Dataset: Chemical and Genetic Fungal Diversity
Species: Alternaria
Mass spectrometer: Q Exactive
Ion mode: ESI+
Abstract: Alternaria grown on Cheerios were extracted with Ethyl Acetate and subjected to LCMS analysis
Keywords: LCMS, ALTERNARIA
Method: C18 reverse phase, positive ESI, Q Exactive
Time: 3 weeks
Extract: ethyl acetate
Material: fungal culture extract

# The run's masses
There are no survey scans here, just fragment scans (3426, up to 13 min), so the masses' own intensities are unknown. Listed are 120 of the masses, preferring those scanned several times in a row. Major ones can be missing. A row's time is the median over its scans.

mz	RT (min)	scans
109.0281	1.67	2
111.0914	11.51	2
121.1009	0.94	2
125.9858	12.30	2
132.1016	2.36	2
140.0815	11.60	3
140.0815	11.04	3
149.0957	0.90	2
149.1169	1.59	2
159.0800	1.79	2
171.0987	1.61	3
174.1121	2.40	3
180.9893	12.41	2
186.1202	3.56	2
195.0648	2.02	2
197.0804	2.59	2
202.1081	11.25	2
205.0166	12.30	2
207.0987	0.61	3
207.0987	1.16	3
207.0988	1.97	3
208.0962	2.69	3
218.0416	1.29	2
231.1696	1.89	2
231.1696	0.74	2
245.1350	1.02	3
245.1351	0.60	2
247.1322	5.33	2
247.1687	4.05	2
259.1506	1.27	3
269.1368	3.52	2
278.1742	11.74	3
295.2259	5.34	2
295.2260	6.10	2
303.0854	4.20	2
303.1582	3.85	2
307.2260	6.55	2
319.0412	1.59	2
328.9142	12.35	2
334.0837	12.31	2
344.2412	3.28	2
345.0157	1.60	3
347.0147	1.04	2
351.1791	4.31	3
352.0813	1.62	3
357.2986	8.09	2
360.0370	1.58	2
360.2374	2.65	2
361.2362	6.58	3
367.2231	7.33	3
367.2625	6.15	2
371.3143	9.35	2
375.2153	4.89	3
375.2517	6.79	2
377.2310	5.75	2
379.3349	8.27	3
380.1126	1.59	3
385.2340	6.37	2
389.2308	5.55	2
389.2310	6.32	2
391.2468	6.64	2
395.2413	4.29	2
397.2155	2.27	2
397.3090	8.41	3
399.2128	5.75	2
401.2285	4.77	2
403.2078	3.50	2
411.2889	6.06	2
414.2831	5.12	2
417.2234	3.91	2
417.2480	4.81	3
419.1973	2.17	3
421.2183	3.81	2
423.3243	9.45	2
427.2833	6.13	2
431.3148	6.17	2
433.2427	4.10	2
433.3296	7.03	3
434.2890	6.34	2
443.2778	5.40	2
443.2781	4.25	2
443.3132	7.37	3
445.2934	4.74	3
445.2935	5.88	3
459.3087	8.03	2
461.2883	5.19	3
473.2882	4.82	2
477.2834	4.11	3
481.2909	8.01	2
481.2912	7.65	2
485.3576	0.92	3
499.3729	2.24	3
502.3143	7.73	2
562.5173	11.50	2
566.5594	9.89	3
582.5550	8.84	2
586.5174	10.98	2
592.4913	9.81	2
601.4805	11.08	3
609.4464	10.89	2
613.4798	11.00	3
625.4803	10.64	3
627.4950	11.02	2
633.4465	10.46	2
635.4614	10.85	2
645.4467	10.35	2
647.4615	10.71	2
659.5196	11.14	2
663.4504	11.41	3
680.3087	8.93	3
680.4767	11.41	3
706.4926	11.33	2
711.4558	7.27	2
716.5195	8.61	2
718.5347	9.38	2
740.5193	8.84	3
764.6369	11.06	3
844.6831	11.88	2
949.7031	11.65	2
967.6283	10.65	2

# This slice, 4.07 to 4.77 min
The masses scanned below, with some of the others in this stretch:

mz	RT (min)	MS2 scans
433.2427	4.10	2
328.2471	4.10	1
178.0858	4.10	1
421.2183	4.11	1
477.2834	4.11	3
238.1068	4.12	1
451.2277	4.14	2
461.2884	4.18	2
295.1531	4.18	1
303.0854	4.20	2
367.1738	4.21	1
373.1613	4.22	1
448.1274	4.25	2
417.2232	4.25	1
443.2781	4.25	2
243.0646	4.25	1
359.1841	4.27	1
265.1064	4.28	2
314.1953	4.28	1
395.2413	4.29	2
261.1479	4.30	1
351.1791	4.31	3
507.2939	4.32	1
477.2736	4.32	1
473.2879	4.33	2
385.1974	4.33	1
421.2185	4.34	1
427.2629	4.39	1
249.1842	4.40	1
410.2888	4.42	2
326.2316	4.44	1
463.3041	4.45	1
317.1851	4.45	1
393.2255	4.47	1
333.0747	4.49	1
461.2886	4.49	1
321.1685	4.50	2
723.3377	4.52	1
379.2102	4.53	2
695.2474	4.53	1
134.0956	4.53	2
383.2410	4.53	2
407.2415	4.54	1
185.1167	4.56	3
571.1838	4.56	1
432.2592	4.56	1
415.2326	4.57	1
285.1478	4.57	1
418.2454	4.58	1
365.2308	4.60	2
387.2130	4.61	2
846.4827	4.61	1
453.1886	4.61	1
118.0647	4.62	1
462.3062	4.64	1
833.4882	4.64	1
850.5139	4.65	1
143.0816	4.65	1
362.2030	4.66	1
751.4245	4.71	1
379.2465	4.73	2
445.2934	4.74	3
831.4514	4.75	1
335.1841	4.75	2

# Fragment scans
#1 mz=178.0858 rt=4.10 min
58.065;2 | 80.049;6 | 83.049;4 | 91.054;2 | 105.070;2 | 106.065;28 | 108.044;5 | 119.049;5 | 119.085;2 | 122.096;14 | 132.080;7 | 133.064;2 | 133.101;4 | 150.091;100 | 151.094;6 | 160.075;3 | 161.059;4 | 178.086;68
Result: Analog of 6-Amino-2H-chromen-2-one (Nc1ccc2oc(=O)ccc2c1); mass difference +16.0313, +CH4. (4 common, 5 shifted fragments) Ion C10H12NO2+, neutral C10H11NO2. Treat the relationship as a lead only.
Peaks:
91.054 C7H7+ (loss of C3H5NO2)
105.070 C8H9+ (loss of C2H3NO2)
106.065 C7H8N+ (loss of C3H4O2)
122.096 C8H12N+ (loss of C2O2)
132.080 C9H10N+ (loss of CH2O2)
150.091 C9H12NO+ (loss of CO)
160.075 C10H10NO+ (loss of H2O)
178.086 precursor

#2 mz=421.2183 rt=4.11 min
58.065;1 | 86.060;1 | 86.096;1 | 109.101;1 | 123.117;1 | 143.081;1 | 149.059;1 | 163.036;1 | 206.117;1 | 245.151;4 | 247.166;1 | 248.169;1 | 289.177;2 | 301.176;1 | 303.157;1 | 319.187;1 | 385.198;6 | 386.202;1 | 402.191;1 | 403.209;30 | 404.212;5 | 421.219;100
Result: Ion C21H34NaO7+, likely [M+Na]+ of C21H34O7; structure open. Estimated probability 0.93.
Peaks:
245.151 C14H22NaO2+ (loss of C7H12O5)
247.166 C14H24NaO2+ (loss of C7H10O5)
289.177 C16H26NaO3+ (loss of C5H8O4)
319.187 C17H28NaO4+ (loss of C4H6O3)
403.209 C21H32NaO6+ (loss of H2O)
421.219 precursor

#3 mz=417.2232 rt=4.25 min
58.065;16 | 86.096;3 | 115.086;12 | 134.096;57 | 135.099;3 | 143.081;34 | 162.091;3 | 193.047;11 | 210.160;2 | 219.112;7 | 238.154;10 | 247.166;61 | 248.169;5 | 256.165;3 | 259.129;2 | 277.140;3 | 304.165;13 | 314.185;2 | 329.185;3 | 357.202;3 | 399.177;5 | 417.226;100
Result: Ion formula probably C22H34NaO6+.

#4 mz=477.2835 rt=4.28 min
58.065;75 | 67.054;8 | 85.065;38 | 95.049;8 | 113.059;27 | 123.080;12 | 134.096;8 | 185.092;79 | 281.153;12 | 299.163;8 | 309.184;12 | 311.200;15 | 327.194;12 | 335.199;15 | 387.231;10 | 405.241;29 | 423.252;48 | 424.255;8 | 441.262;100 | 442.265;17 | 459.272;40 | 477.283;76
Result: Composition C27H41O7+; not identified further. A better scan would help confirm this. Estimated probability 0.97.
Peaks:
67.054 C5H7+
85.065 C5H9O+
95.049 C6H7O+
113.059 C6H9O2+
123.080 C8H11O+
299.163 C19H23O3+ (loss of C8H18O4)
311.200 C21H27O2+ (loss of C6H14O5)
327.194 C21H27O3+ (loss of C6H14O4)
387.231 C27H31O2+
405.241 C27H33O3+
423.252 C27H35O4+ (loss of 3 H2O)
441.262 C27H37O5+ (loss of 2 H2O)
459.272 C27H39O6+ (loss of H2O)
477.283 precursor

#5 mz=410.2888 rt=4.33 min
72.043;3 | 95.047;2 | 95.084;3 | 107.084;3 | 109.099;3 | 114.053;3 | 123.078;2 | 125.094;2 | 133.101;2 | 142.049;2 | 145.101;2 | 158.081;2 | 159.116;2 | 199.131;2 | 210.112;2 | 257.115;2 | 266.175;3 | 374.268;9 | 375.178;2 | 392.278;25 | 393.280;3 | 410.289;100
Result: Ranked ion formulas (unconfirmed): C23H40NO5+ 0.92. If right, neutral C23H39NO5, [M+H]+. Assuming C23H40NO5+: fragments: 392.278 C23H38NO4+, 374.268 C23H36NO3+, 266.175 C15H24NO3+, 210.112 C11H16NO3+, 159.116 C12H15+, 158.081 C7H12NO3+, 145.101 C11H13+, 142.049 C6H8NO3+, 133.101 C10H13+. Mass differences fit H2O to 392.278, 2 H2O to 374.268.

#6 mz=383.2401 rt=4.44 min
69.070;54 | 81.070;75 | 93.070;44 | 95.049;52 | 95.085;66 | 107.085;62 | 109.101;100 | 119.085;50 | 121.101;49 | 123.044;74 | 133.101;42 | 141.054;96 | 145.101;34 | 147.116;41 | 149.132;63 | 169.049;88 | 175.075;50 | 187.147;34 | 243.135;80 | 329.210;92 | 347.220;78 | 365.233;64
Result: Ion C21H35O6+, likely [M+H]+ of C21H34O6; structure open. Estimated probability 0.98.
Peaks:
69.070 C5H9+
81.070 C6H9+
93.070 C7H9+
95.049 C6H7O+
95.085 C7H11+
107.085 C8H11+
109.101 C8H13+
119.085 C9H11+
123.044 C7H7O2+
133.101 C10H13+
141.054 C7H9O3+
145.101 C11H13+
147.116 C11H15+
149.132 C11H17+
169.049 C8H9O4+
175.075 C11H11O2+
187.147 C14H19+ (loss of C7H16O6)
329.210 C21H29O3+ (loss of 3 H2O)
347.220 C21H31O4+ (loss of 2 H2O)

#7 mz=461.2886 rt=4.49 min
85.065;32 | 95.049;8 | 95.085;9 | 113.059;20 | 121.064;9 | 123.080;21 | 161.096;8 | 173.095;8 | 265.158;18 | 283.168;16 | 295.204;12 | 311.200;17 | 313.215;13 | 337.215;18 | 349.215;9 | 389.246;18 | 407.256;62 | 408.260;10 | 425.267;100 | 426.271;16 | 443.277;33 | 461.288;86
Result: Composition C27H41O6+; not identified further. Estimated probability 0.98. Class: Steroids and steroid derivatives.
Peaks:
85.065 C5H9O+
95.049 C6H7O+
95.085 C7H11+
113.059 C6H9O2+
121.064 C8H9O+
123.080 C8H11O+
161.096 C11H13O+
173.095 C12H13O+
283.168 C19H23O2+ (loss of C8H18O4)
295.204 C21H27O+ (loss of C6H14O5)
311.200 C21H27O2+ (loss of C6H14O4)
313.215 C21H29O2+ (loss of C6H12O4)
349.215 C24H29O2+
389.246 C27H33O2+
407.256 C27H35O3+ (loss of 3 H2O)
425.267 C27H37O4+ (loss of 2 H2O)
443.277 C27H39O5+ (loss of H2O)
461.288 precursor

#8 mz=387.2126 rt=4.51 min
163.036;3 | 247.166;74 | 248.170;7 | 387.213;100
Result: Ion C21H32NaO5+, likely [M+Na]+ of C21H32O5; structure open. Estimated probability 0.98.
Ranked candidates for C21H32O5 [M+Na]+:
Talarolutin B, CC1CC(=O)C2=C(O1)OC1(C)CCC3C(C)(C)C(O)CC(O)C3(C)C1C2, p=0.22
Tricycloalternarene 6a, CC(CCC(O)C(C)(C)O)C1=CCC2(C)OC3=C(CC12)C(=O)CCC3O, p=0.11
Tricycloalternarene E, CC(CO)CCCC(C)C1=CCC2(C)OC3=C(CC12O)C(=O)C(O)CC3, p=0.11
Tricycloalternarene 6b, CC(CCC(O)C(C)(C)O)C1=CCC2(C)OC3=C(CC12)C(=O)C(O)CC3, p=0.08
none of these, p=0.48
Peaks:
247.166 C14H24NaO2+ (loss of C7H8O3)
387.213 precursor

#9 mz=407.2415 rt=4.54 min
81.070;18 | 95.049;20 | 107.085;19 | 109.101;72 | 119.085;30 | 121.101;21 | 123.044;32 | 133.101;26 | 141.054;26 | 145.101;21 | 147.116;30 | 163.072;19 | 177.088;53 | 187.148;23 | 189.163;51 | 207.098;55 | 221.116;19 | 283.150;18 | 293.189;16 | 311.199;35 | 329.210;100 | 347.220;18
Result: Ion C23H35O6+, likely [M+H]+ of C23H34O6; structure open. Estimated probability 0.92.
Peaks:
81.070 C6H9+
95.049 C6H7O+
107.085 C8H11+
109.101 C8H13+
119.085 C9H11+
123.044 C7H7O2+
133.101 C10H13+
141.054 C7H9O3+
145.101 C11H13+
147.116 C11H15+
187.148 C14H19+
189.163 C14H21+
221.116 C13H17O3+ (loss of C10H18O3)
293.189 C21H25O+
311.199 C21H27O2+
329.210 C21H29O3+ (loss of C2H6O3)
347.220 C21H31O4+ (loss of C2H4O2)

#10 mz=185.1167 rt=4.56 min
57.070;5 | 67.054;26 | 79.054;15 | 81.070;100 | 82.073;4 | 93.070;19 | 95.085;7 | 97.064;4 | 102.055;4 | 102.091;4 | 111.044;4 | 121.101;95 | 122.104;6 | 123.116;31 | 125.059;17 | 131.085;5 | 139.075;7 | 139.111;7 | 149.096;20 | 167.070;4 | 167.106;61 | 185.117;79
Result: Ion C10H17O3+, likely [M+H]+ of C10H16O3; structure open. Estimated probability 0.94.
Peaks:
57.070 C4H9+ (loss of C6H8O3)
67.054 C5H7+ (loss of C5H10O3)
79.054 C6H7+ (loss of C4H10O3)
81.070 C6H9+ (loss of C4H8O3)
93.070 C7H9+ (loss of C3H8O3)
95.085 C7H11+ (loss of C3H6O3)
111.044 C6H7O2+ (loss of C4H10O)
123.116 C9H15+ (loss of CH2O3)
125.059 C7H9O2+ (loss of C3H8O)
131.085 C10H11+ (loss of 3 H2O)
139.075 C8H11O2+ (loss of C2H6O)
139.111 C9H15O+ (loss of CH2O2)
149.096 C10H13O+ (loss of 2 H2O)
167.106 C10H15O2+ (loss of H2O)
185.117 precursor

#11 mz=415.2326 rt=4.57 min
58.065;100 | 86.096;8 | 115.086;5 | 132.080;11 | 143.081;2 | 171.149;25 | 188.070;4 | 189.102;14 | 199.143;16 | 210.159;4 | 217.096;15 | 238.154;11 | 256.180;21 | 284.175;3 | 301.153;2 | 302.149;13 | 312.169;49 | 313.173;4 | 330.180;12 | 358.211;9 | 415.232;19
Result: [M+H]+, C22H30N4O4, CC1C(=O)NC(CC(C)C)C(=O)N(C)C(=Cc2ccccc2)C(=O)NCC(=O)N1C, Tentoxin [level 2] Regioisomers cannot be ruled out by MS2.
Peaks:
58.065 C3H8N+
86.096 C5H12N+
115.086 C5H11N2O+
132.080 C9H10N+
143.081 C6H11N2O2+
171.149 C9H19N2O+
188.070 C11H10NO2+
189.102 C11H13N2O+
199.143 C10H19N2O2+
210.159 C11H20N3O+
217.096 C12H13N2O2+ (loss of C10H18N2O2)
238.154 C12H20N3O2+ (loss of C10H11NO2)
256.180 C16H22N3+ (loss of C6H9NO4)
284.175 C17H22N3O+ (loss of C5H9NO3)
301.153 C17H21N2O3+ (loss of C5H10N2O)
302.149 C16H20N3O3+ (loss of C6H11NO)
312.169 C18H22N3O2+ (loss of C4H9NO2)
330.180 C18H24N3O3+ (loss of C4H7NO)
358.211 C20H28N3O3+ (loss of C2H3NO)
415.232 precursor

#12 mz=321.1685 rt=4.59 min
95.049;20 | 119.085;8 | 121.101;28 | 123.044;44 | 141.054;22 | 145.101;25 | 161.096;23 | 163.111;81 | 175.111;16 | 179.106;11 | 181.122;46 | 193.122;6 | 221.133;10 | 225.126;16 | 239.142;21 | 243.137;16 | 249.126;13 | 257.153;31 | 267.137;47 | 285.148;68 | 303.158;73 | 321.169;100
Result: Composition C18H25O5+; not identified further. Estimated probability 1.00.
Peaks:
95.049 C6H7O+
119.085 C9H11+
123.044 C7H7O2+ (loss of C11H18O3)
141.054 C7H9O3+ (loss of C11H16O2)
145.101 C11H13+ (loss of C7H12O5)
161.096 C11H13O+ (loss of C7H12O4)
163.111 C11H15O+ (loss of C7H10O4)
175.111 C12H15O+ (loss of C6H10O4)
179.106 C11H15O2+ (loss of C7H10O3)
181.122 C11H17O2+ (loss of C7H8O3)
193.122 C12H17O2+ (loss of C6H8O3)
221.133 C17H17+
225.126 C16H17O+
239.142 C17H19O+
243.137 C16H19O2+ (loss of C2H6O3)
249.126 C18H17O+
257.153 C17H21O2+ (loss of CH2O2 + H2O)
267.137 C18H19O2+ (loss of 3 H2O)
285.148 C18H21O3+ (loss of 2 H2O)
303.158 C18H23O4+ (loss of H2O)
321.169 precursor

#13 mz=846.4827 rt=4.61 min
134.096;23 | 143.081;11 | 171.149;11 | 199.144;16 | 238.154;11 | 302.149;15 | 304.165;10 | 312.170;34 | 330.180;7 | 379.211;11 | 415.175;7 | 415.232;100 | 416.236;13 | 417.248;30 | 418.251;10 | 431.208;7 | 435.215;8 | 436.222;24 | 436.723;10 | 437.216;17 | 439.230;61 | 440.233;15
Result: Comes out with scan 11, and together they fit one molecule, C22H30N4O4, as [M+H]+ there and [2M+NH4]+ here. Tentatively Tentoxin, CC(C)CC1NC(=O)C(C)N(C)C(=O)CNC(=O)C(=Cc2ccccc2)N(C)C1=O or a related isomer (C22H30N4O4, [2M+NH4]+). This ion alone may not settle the call. Estimated probability 0.68.
Peaks:
134.096 C9H12N+
143.081 C6H11N2O2+
171.149 C9H19N2O+
199.144 C10H19N2O2+
238.154 C12H20N3O2+
302.149 C16H20N3O3+
304.165 C16H22N3O3+
312.170 C18H22N3O2+
330.180 C18H24N3O3+
436.222 C25H30N3O4+

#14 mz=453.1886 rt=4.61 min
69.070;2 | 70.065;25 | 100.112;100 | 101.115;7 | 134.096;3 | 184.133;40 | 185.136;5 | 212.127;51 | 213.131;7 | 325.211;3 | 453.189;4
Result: Elutes with scan 11, and together they fit one molecule, C22H30N4O4, as [M+H]+ there and [M+K]+ here. Without that clue: Ranked ion formulas (unconfirmed): C18H33N2O9S+ 0.67. Assuming C18H33N2O9S+: assigned product ions: 212.127 C11H18NO3+, 184.133 C10H18NO2+, 100.112 C6H14N+, 70.065 C4H8N+.

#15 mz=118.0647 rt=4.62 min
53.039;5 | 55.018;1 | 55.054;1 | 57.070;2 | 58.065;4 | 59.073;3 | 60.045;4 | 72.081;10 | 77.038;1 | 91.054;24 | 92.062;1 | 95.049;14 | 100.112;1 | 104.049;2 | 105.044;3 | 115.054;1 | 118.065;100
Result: Composition C8H8N+; not identified further.

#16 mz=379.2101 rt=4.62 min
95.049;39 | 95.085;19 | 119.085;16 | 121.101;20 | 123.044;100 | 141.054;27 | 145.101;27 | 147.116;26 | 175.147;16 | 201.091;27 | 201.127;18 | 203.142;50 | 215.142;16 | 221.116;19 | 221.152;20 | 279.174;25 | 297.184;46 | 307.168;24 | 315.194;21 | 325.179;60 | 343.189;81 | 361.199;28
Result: Composition C21H31O6+; not identified further. Estimated probability 1.00.
Peaks:
95.049 C6H7O+
95.085 C7H11+
119.085 C9H11+
123.044 C7H7O2+
141.054 C7H9O3+
145.101 C11H13+
147.116 C11H15+
175.147 C13H19+
201.091 C13H13O2+ (loss of C8H18O4)
201.127 C14H17O+ (loss of C7H14O5)
203.142 C14H19O+ (loss of C7H12O5)
215.142 C15H19O+ (loss of C6H12O5)
221.116 C13H17O3+ (loss of C8H14O3)
279.174 C20H23O+
297.184 C20H25O2+
307.168 C21H23O2+
315.194 C20H27O3+ (loss of CH2O2 + H2O)
325.179 C21H25O3+ (loss of 3 H2O)
343.189 C21H27O4+ (loss of 2 H2O)

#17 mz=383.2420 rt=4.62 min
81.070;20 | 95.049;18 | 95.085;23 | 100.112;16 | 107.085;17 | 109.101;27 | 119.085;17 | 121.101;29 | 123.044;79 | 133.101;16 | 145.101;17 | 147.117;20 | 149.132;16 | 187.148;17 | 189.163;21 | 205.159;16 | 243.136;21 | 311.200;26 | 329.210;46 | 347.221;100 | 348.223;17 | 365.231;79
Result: Composition C21H35O6+; not identified further. Estimated probability 1.00.
Peaks:
81.070 C6H9+
95.049 C6H7O+
95.085 C7H11+
107.085 C8H11+
109.101 C8H13+
119.085 C9H11+
123.044 C7H7O2+
133.101 C10H13+
145.101 C11H13+
147.117 C11H15+
149.132 C11H17+
187.148 C14H19+ (loss of C7H16O6)
189.163 C14H21+ (loss of C7H14O6)
311.200 C21H27O2+
329.210 C21H29O3+ (loss of 3 H2O)
347.221 C21H31O4+ (loss of 2 H2O)
365.231 C21H33O5+ (loss of H2O)

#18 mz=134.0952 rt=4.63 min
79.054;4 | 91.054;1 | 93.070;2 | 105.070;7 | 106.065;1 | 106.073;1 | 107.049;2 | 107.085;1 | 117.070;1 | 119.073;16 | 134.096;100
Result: By mass alone: 107.085 C8H11+, 106.065 C7H8N+, 105.070 C8H9+, 93.070 C7H9+, 91.054 C7H7+, 79.054 C6H7+.

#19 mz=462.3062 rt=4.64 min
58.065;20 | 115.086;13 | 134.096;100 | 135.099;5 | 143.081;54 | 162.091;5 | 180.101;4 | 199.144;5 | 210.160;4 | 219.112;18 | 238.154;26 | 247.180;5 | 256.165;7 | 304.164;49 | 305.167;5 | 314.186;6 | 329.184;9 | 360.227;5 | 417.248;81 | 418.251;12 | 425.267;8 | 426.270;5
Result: Ranked ion formulas (unconfirmed): C24H40N5O4+ 0.35. Mass differences fit C2H7N to 417.248. By mass alone: 143.081 C6H11N2O2+, 134.096 C9H12N+, 115.086 C5H11N2O+, 58.065 C3H8N+.

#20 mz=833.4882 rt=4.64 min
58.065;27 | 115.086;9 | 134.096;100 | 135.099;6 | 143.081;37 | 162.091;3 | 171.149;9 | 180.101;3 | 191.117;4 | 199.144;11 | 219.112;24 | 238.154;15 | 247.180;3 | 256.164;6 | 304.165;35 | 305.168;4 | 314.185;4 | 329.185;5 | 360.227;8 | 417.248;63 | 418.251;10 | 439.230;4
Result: Ion formula probably C44H65N8O8+. Estimated probability 0.54.
Peaks:
58.065 C3H8N+
115.086 C5H11N2O+
134.096 C9H12N+
143.081 C6H11N2O2+
171.149 C9H19N2O+
199.144 C10H19N2O2+
219.112 C12H15N2O2+
238.154 C12H20N3O2+
256.164 C12H22N3O3+
304.165 C16H22N3O3+
329.185 C19H25N2O3+
360.227 C20H30N3O3+
439.230 C19H31N6O6+

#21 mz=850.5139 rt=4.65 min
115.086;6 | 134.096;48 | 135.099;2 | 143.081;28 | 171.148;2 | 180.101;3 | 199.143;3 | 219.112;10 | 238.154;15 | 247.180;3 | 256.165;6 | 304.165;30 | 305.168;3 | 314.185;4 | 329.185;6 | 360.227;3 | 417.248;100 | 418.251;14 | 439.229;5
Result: Ion C44H68N9O8+, likely [2M+NH4]+ of C22H32N4O4; structure open. This ion alone may not settle the call. Estimated probability 0.78.
Peaks:
115.086 C5H11N2O+
134.096 C9H12N+
143.081 C6H11N2O2+
219.112 C12H15N2O2+
238.154 C12H20N3O2+
256.165 C12H22N3O3+
304.165 C16H22N3O3+
329.185 C19H25N2O3+
439.229 C19H31N6O6+

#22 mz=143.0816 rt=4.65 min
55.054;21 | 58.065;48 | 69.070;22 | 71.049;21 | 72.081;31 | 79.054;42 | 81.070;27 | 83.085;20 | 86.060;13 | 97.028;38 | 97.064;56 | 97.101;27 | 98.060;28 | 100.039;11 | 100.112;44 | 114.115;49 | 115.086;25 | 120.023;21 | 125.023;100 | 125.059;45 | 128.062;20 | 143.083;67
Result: Ion formula probably C6H11N2O2+. The call may need more than this one scan.

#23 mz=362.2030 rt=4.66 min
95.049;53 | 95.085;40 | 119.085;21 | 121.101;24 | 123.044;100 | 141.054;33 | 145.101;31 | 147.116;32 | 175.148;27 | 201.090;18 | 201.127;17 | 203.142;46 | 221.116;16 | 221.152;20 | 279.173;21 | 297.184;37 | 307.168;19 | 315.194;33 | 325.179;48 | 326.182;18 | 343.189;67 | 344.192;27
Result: Ion formula probably C21H29O5+. What was isolated is the M+1 isotope of that ion. Estimated probability 0.68.

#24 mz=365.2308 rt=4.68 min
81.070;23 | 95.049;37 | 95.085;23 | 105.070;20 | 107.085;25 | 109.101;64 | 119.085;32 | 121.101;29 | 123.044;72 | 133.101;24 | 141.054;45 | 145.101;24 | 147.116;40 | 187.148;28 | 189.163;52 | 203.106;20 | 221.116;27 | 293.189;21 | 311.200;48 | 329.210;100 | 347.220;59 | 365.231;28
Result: Composition C21H33O5+; not identified further. Estimated probability 1.00.
Peaks:
81.070 C6H9+
95.049 C6H7O+
95.085 C7H11+
105.070 C8H9+
107.085 C8H11+
109.101 C8H13+
119.085 C9H11+
123.044 C7H7O2+
133.101 C10H13+
141.054 C7H9O3+
145.101 C11H13+
147.116 C11H15+
187.148 C14H19+ (loss of C7H14O5)
189.163 C14H21+ (loss of C7H12O5)
203.106 C13H15O2+ (loss of C8H18O3)
221.116 C13H17O3+ (loss of C8H16O2)
293.189 C21H25O+
311.200 C21H27O2+ (loss of 3 H2O)
329.210 C21H29O3+ (loss of 2 H2O)
347.220 C21H31O4+ (loss of H2O)
365.231 precursor

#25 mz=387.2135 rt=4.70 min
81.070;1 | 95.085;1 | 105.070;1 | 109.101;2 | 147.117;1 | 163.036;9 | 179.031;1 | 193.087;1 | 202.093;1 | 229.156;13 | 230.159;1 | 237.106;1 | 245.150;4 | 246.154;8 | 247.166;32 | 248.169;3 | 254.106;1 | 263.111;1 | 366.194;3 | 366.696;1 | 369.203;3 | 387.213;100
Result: Ion C21H32NaO5+, likely [M+Na]+ of C21H32O5; structure open. A better scan would help confirm this. Estimated probability 0.76.
Peaks:
109.101 C8H13+
163.036 C7H8NaO3+
229.156 C14H22NaO+ (loss of C7H10O4)
245.150 C14H22NaO2+ (loss of C7H10O3)
247.166 C14H24NaO2+ (loss of C7H8O3)
369.203 C21H30NaO4+ (loss of H2O)
387.213 precursor

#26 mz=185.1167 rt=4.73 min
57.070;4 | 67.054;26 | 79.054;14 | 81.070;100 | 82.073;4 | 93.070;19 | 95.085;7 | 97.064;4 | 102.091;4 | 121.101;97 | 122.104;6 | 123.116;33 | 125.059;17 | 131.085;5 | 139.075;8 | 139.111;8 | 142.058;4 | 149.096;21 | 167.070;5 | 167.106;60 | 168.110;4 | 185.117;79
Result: Ion C10H17O3+, likely [M+H]+ of C10H16O3; structure open. Estimated probability 0.94.
Peaks:
57.070 C4H9+ (loss of C6H8O3)
67.054 C5H7+ (loss of C5H10O3)
79.054 C6H7+ (loss of C4H10O3)
81.070 C6H9+ (loss of C4H8O3)
93.070 C7H9+ (loss of C3H8O3)
95.085 C7H11+ (loss of C3H6O3)
97.064 C6H9O+ (loss of C4H8O2)
123.116 C9H15+ (loss of CH2O3)
125.059 C7H9O2+ (loss of C3H8O)
131.085 C10H11+ (loss of 3 H2O)
139.075 C8H11O2+ (loss of C2H6O)
139.111 C9H15O+ (loss of CH2O2)
149.096 C10H13O+ (loss of 2 H2O)
167.106 C10H15O2+ (loss of H2O)
185.117 precursor

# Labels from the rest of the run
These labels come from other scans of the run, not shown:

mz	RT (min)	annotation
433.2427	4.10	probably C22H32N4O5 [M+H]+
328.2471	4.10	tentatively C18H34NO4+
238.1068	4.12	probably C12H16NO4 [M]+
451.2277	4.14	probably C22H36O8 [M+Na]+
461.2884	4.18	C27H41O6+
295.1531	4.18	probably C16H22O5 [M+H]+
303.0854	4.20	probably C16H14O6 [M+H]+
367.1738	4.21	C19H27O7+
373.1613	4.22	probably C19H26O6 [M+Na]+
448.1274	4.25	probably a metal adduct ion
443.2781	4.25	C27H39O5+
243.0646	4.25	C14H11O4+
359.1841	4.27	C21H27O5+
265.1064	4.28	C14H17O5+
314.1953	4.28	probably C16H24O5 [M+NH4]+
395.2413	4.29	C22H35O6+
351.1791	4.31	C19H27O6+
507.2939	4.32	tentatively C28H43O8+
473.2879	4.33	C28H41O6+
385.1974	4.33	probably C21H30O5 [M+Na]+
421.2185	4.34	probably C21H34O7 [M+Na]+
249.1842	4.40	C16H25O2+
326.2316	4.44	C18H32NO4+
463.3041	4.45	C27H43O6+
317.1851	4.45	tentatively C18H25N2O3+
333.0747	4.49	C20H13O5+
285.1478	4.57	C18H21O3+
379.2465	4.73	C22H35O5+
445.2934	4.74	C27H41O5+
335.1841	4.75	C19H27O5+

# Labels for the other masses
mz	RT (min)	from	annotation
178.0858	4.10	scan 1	C10H12NO2+
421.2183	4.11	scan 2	probably C21H34O7 [M+Na]+
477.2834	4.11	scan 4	probably C27H41O7+
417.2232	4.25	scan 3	tentatively C22H34NaO6+
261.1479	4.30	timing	probably [M+H-2H2O]+ of the molecule that gives 314.1953 (C16H24O5)
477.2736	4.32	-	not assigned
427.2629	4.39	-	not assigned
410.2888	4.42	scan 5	not assigned
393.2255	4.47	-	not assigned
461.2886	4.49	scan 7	C27H41O6+
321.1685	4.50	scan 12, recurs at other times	C18H25O5+ (perhaps background, or a peak's tail)
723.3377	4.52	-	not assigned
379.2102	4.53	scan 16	C21H31O6+
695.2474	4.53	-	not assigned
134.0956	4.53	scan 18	not assigned
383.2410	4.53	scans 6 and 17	probably C21H34O6 [M+H]+
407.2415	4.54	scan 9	probably C23H34O6 [M+H]+
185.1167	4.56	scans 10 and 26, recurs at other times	probably C10H16O3 [M+H]+ (perhaps background, or a peak's tail)
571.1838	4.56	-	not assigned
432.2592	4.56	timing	probably [M+NH4]+ of the molecule that gives 415.2326 (putatively Tentoxin or an isomer)
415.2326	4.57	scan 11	putatively Tentoxin or an isomer, C22H30N4O4 [M+H]+
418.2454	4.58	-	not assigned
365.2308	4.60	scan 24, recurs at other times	C21H33O5+ (perhaps background, or a peak's tail)
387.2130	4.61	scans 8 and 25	probably C21H32O5 [M+Na]+
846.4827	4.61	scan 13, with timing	probably [2M+NH4]+ of the molecule that gives 415.2326 (putatively Tentoxin or an isomer)
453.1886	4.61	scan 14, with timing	probably [M+K]+ of the molecule that gives 415.2326 (putatively Tentoxin or an isomer)
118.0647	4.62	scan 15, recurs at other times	probably C8H8N+ (perhaps background, or a peak's tail)
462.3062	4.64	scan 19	not assigned
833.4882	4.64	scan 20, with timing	probably [2M+H]+ of the molecule that gives 850.5139 (C22H32N4O4)
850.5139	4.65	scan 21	probably C22H32N4O4 [2M+NH4]+
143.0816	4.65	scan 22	tentatively C6H11N2O2+
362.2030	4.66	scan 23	perhaps an isotope peak of C21H29O5+
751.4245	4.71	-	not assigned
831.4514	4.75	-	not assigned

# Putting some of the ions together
- At 4.28 min, 2 masses probably come from one molecule, C16H24O5: 314.1953 [M+NH4]+ and 261.1479 [M+H-2H2O]+.
- At 4.57 min, 4 masses probably come from one molecule, putatively Tentoxin or an isomer (C22H30N4O4): 415.2326 [M+H]+, 432.2592 [M+NH4]+, 453.1886 [M+K]+ and 846.4827 [2M+NH4]+.
- At 4.65 min, 2 masses probably come from one molecule, C22H32N4O4: 850.5139 [2M+NH4]+ and 833.4882 [2M+H]+.